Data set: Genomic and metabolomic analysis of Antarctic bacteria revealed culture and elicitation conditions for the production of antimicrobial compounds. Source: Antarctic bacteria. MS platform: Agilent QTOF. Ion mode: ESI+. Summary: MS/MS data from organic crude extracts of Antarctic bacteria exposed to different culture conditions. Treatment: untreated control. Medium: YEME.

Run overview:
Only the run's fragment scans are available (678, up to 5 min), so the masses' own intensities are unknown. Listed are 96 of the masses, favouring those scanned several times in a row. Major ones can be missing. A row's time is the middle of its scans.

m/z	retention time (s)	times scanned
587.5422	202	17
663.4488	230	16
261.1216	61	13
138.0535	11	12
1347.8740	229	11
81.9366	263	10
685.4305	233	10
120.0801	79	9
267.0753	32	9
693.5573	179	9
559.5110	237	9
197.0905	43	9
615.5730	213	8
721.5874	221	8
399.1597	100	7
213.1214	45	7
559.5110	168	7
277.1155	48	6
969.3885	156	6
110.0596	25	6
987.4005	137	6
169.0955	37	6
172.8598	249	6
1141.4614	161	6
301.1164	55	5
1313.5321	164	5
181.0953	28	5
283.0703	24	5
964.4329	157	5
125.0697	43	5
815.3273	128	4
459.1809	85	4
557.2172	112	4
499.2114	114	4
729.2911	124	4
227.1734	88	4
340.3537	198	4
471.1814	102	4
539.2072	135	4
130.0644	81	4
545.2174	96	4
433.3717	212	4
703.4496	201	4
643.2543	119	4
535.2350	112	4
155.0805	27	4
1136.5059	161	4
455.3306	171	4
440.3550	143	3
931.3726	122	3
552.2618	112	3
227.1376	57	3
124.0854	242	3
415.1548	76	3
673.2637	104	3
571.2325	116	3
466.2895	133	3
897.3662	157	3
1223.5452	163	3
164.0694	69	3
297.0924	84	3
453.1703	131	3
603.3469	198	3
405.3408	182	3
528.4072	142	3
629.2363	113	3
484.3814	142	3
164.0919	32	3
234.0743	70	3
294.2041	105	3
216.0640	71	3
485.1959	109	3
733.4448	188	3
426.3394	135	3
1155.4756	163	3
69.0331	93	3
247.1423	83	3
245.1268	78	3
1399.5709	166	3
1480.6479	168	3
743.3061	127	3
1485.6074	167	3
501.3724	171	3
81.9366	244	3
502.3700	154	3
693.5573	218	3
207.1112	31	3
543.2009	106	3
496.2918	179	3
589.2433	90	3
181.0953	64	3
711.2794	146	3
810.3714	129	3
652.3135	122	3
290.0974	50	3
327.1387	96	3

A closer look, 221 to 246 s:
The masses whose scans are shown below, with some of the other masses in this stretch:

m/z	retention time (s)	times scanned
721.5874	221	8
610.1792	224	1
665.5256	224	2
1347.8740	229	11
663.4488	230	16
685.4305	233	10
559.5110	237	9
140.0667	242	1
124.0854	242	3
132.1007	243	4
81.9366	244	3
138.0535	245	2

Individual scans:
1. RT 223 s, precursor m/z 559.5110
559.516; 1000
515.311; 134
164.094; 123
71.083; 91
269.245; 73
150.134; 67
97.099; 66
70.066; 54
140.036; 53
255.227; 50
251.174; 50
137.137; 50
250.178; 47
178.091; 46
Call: Best ion formula, uncertain: C34H68N2NaO2+. Another ion of the same compound would help confirm this.

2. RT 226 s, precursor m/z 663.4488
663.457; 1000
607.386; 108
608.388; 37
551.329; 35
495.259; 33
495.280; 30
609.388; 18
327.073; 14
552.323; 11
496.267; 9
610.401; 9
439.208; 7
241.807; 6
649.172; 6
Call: Likely formula C42H63O4P ([M+H]+, ion C42H64O4P+). This scan alone may not settle the call. Estimated probability 0.78.
Peak formulas, by exact mass:
  663.457 C42H64O4P+ (precursor)
  607.386 C38H56O4P+ (loss of C4H8)
  551.329 C34H48O4P+
Chance of each structure for C42H63O4P [M+H]+:
  0.23 Tris(2,4-di-tert-butylphenyl)phosphate, CC(C)(C)c1ccc(OP(=O)(Oc2ccc(C(C)(C)C)cc2C(C)(C)C)Oc2ccc(C(C)(C)C)cc2C(C)(C)C)c(C(C)(C)C)c1
  0.08 tris(2,6-ditert-butylphenyl) phosphate, CC(C)(C)c1cccc(C(C)(C)C)c1OP(=O)(Oc1c(C(C)(C)C)cccc1C(C)(C)C)Oc1c(C(C)(C)C)cccc1C(C)(C)C
  0.05 tris(2,3-ditert-butylphenyl) phosphate, CC(C)(C)c1cccc(OP(=O)(Oc2cccc(C(C)(C)C)c2C(C)(C)C)Oc2cccc(C(C)(C)C)c2C(C)(C)C)c1C(C)(C)C
  0.03 CC(C)(C)c1cc(OP(=O)(Oc2ccc(C(C)(C)C)cc2C(C)(C)C)Oc2ccc(C(C)(C)C)cc2C(C)(C)C)cc(C(C)(C)C)c1
  0.03 tris(2,5-ditert-butylphenyl) phosphate, CC(C)(C)c1ccc(C(C)(C)C)c(OP(=O)(Oc2cc(C(C)(C)C)ccc2C(C)(C)C)Oc2cc(C(C)(C)C)ccc2C(C)(C)C)c1
  0.58 none of these

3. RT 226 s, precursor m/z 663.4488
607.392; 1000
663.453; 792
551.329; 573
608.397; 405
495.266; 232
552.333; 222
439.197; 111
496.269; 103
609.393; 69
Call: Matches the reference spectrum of Tris(2,4-di-tert-butylphenyl)phosphate. Formula C42H63O4P, ion [M+H]+, structure CC(C)(C)c1ccc(OP(=O)(Oc2ccc(C(C)(C)C)cc2C(C)(C)C)Oc2ccc(C(C)(C)C)cc2C(C)(C)C)c(C(C)(C)C)c1. No standard was run, so an isomer is possible. Compound class: Organic phosphoric acids and derivatives.
Peak formulas, by exact mass:
  663.453 C42H64O4P+ (precursor)
  607.392 C38H56O4P+ (loss of C4H8)
  551.329 C34H48O4P+
  495.266 C30H40O4P+

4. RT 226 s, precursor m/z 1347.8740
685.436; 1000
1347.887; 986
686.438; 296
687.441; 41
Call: Elutes with scan 3, and the two masses fit one molecule, C42H63O4P, as [M+H]+ there and [2M+Na]+ here. So this ion is probably C84H126NaO8P2+.

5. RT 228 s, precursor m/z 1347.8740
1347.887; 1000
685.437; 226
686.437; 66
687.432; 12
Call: Elutes with scan 3, and together they fit one molecule, C42H63O4P, as [M+H]+ there and [2M+Na]+ here. So this ion is probably C84H126NaO8P2+.

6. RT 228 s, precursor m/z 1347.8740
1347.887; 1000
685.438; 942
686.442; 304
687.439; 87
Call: Elutes with scan 3, and the two masses fit one molecule, C42H63O4P, as [M+H]+ there and [2M+Na]+ here. That would make the ion C84H126NaO8P2+.

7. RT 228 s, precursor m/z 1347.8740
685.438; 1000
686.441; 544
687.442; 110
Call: Appears at about the same time as scan 3, and the two masses fit one molecule, C42H63O4P, as [M+H]+ there and [2M+Na]+ here. The ion is then C84H126NaO8P2+.

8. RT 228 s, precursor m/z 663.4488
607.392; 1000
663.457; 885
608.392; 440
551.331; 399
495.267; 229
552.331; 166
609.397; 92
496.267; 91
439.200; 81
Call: C42H63O4P, seen as [M+H]+. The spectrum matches Tris(2,4-di-tert-butylphenyl)phosphate, CC(C)(C)c1ccc(OP(=O)(Oc2ccc(C(C)(C)C)cc2C(C)(C)C)Oc2ccc(C(C)(C)C)cc2C(C)(C)C)c(C(C)(C)C)c1 (MSI level 2). No standard was run, so an isomer is possible. (Organic phosphoric acids and derivatives).
Peak formulas, by exact mass:
  663.457 C42H64O4P+ (precursor)
  607.392 C38H56O4P+ (loss of C4H8)
  551.331 C34H48O4P+
  495.267 C30H40O4P+
  439.200 C26H32O4P+

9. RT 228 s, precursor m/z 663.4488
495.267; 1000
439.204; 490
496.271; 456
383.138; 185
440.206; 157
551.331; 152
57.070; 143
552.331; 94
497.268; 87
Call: Level 3: C42H63O4P | [M+H]+ | Tris(2,4-di-tert-butylphenyl)phosphate or isomer | CC(C)(C)c1ccc(OP(=O)(Oc2ccc(C(C)(C)C)cc2C(C)(C)C)Oc2ccc(C(C)(C)C)cc2C(C)(C)C)c(C(C)(C)C)c1.
Peak formulas, by exact mass:
  551.331 C34H48O4P+
  495.267 C30H40O4P+
  439.204 C26H32O4P+
  383.138 C22H24O4P+

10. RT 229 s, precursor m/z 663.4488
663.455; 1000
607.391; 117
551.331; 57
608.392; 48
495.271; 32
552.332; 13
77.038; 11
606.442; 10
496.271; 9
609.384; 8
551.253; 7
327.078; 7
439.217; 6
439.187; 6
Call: Tentative: Tris(2,4-di-tert-butylphenyl)phosphate (C42H63O4P, [M+H]+), CC(C)(C)c1ccc(OP(=O)(Oc2ccc(C(C)(C)C)cc2C(C)(C)C)Oc2ccc(C(C)(C)C)cc2C(C)(C)C)c(C(C)(C)C)c1, or a close isomer. Compound class: Organic acids and derivatives / Organic phosphoric acids and derivatives.
Peak formulas, by exact mass:
  663.455 C42H64O4P+ (precursor)
  607.391 C38H56O4P+ (loss of C4H8)
  551.331 C34H48O4P+

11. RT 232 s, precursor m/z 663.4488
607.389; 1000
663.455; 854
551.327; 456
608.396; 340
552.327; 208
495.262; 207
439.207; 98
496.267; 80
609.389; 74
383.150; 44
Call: [M+H]+ of Tris(2,4-di-tert-butylphenyl)phosphate (C42H63O4P); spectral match. CC(C)(C)c1ccc(OP(=O)(Oc2ccc(C(C)(C)C)cc2C(C)(C)C)Oc2ccc(C(C)(C)C)cc2C(C)(C)C)c(C(C)(C)C)c1 Isomers are not excluded.
Peak formulas, by exact mass:
  663.455 C42H64O4P+ (precursor)
  607.389 C38H56O4P+ (loss of C4H8)
  551.327 C34H48O4P+

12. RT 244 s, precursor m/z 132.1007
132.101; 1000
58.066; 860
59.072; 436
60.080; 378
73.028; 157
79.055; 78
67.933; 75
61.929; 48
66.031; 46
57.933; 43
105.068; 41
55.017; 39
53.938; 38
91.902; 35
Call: Ion formula C6H14NO2+; adduct and structure open. Estimated probability 1.00. Class: Organonitrogen compounds.
Peak formulas, by exact mass:
  132.101 C6H14NO2+ (precursor)
  79.055 C6H7+ (loss of 2 H2O + NH3)
  73.028 C3H5O2+ (loss of C3H9N)
  60.080 C3H10N+ (loss of C3H4O2)
  58.066 C3H8N+ (loss of C3H6O2)
  55.017 C3H3O+
Chance of each structure for C6H13NO2 [M+H]+:
  0.51 Beta-alanine betaine, C[N+](C)(C)CCC(=O)[O-]
  0.49 none of these

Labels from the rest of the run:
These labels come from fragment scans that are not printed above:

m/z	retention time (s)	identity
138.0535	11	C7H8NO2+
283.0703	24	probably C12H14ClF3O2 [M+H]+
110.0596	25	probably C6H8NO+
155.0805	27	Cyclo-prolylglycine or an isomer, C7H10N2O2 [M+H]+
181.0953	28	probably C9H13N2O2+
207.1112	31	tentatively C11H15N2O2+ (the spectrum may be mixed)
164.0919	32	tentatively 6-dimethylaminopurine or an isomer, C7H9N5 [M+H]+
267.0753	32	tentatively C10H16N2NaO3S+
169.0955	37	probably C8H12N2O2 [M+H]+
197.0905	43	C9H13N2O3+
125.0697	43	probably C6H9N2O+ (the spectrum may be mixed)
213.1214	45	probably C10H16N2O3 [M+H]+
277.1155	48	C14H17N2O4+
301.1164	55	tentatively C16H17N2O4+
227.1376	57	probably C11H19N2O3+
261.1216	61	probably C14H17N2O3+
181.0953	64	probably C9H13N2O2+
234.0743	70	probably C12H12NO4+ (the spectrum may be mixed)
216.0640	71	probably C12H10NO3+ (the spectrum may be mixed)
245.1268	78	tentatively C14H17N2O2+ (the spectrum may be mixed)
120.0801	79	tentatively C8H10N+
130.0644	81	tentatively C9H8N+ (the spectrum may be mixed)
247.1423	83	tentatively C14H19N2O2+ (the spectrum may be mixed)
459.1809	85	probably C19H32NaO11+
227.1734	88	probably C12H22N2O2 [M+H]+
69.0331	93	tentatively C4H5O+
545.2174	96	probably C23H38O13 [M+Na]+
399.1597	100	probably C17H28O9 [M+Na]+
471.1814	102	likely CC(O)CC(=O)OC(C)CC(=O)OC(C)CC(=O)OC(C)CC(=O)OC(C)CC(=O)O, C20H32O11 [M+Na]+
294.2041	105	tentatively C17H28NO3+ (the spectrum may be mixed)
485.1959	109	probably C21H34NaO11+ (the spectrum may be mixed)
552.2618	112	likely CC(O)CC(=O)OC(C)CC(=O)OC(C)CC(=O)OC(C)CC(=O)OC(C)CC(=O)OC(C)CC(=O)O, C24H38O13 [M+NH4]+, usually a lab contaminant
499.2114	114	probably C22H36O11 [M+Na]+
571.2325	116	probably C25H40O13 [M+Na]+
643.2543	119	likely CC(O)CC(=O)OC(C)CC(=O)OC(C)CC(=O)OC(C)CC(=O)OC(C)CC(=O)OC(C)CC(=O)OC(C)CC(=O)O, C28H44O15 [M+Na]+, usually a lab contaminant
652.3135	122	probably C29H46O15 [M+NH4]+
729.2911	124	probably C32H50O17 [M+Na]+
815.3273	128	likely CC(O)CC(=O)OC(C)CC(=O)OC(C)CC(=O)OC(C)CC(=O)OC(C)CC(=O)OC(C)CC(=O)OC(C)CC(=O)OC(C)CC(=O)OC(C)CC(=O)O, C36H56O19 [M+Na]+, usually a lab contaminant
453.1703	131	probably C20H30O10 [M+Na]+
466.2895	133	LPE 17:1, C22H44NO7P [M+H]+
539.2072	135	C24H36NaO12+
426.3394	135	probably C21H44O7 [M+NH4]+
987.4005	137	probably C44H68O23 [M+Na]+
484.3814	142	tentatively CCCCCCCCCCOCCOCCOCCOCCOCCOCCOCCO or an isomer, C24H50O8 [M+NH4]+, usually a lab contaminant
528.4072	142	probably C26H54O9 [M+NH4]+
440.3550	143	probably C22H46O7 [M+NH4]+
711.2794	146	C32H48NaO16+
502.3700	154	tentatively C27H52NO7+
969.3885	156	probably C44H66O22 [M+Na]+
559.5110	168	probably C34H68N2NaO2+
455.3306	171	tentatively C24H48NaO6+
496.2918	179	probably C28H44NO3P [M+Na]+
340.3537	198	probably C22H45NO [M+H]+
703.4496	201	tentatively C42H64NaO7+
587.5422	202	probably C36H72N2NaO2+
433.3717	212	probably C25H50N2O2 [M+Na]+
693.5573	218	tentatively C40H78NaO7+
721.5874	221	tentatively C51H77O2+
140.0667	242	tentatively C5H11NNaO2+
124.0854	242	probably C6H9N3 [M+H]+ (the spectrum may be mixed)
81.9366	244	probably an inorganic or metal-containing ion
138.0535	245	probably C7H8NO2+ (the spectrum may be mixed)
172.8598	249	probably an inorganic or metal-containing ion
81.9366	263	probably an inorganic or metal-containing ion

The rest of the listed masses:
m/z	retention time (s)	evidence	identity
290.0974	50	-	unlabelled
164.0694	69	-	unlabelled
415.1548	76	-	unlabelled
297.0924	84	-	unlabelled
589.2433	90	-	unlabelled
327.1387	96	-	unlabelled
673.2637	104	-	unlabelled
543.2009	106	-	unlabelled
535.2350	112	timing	probably [M+H]+ of the molecule that gives 552.2618 (C24H38O13), usually a lab contaminant
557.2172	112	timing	probably [M+Na]+ of the molecule that gives 552.2618 (C24H38O13), usually a lab contaminant
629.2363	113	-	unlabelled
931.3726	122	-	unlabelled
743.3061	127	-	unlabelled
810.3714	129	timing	probably [M+NH4]+ of the molecule that gives 815.3273 (C36H56O19), usually a lab contaminant
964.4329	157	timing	probably [M+NH4]+ of the molecule that gives 969.3885 (C44H66O22)
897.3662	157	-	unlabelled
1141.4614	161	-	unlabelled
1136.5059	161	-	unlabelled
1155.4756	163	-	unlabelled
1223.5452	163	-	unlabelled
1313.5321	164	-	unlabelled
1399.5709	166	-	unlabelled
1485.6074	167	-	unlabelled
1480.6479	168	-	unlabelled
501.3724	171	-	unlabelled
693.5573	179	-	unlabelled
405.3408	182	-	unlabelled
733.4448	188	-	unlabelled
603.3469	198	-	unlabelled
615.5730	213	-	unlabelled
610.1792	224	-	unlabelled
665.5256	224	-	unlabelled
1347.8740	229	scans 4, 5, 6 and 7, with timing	probably [2M+Na]+ of the molecule that gives 663.4488 (putatively Tris(2,4-di-tert-butylphenyl)phosphate), usually a lab contaminant
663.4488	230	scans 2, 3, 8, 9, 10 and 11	putatively Tris(2,4-di-tert-butylphenyl)phosphate, C42H63O4P [M+H]+, usually a lab contaminant
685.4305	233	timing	probably [M+Na]+ of the molecule that gives 663.4488 (putatively Tris(2,4-di-tert-butylphenyl)phosphate), usually a lab contaminant
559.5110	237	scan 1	tentatively C34H68N2NaO2+
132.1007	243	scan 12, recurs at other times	C6H14NO2+ (perhaps background, or a peak's tail)

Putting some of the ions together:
- At 112 s, 3 masses probably come from one molecule, likely CC(O)CC(=O)OC(C)CC(=O)OC(C)CC(=O)OC(C)CC(=O)OC(C)CC(=O)OC(C)CC(=O)O (C24H38O13), usually a lab contaminant: 552.2618 [M+NH4]+, 535.2350 [M+H]+ and 557.2172 [M+Na]+.
- At 128 s, 2 masses probably come from one molecule, likely CC(O)CC(=O)OC(C)CC(=O)OC(C)CC(=O)OC(C)CC(=O)OC(C)CC(=O)OC(C)CC(=O)OC(C)CC(=O)OC(C)CC(=O)OC(C)CC(=O)O (C36H56O19), usually a lab contaminant: 815.3273 [M+Na]+ and 810.3714 [M+NH4]+.
- At 156 s, 2 masses probably come from one molecule, C44H66O22: 969.3885 [M+Na]+ and 964.4329 [M+NH4]+.
- At 230 s, 3 masses probably come from one molecule, putatively Tris(2,4-di-tert-butylphenyl)phosphate (C42H63O4P), usually a lab contaminant: 663.4488 [M+H]+, 685.4305 [M+Na]+ and 1347.8740 [2M+Na]+.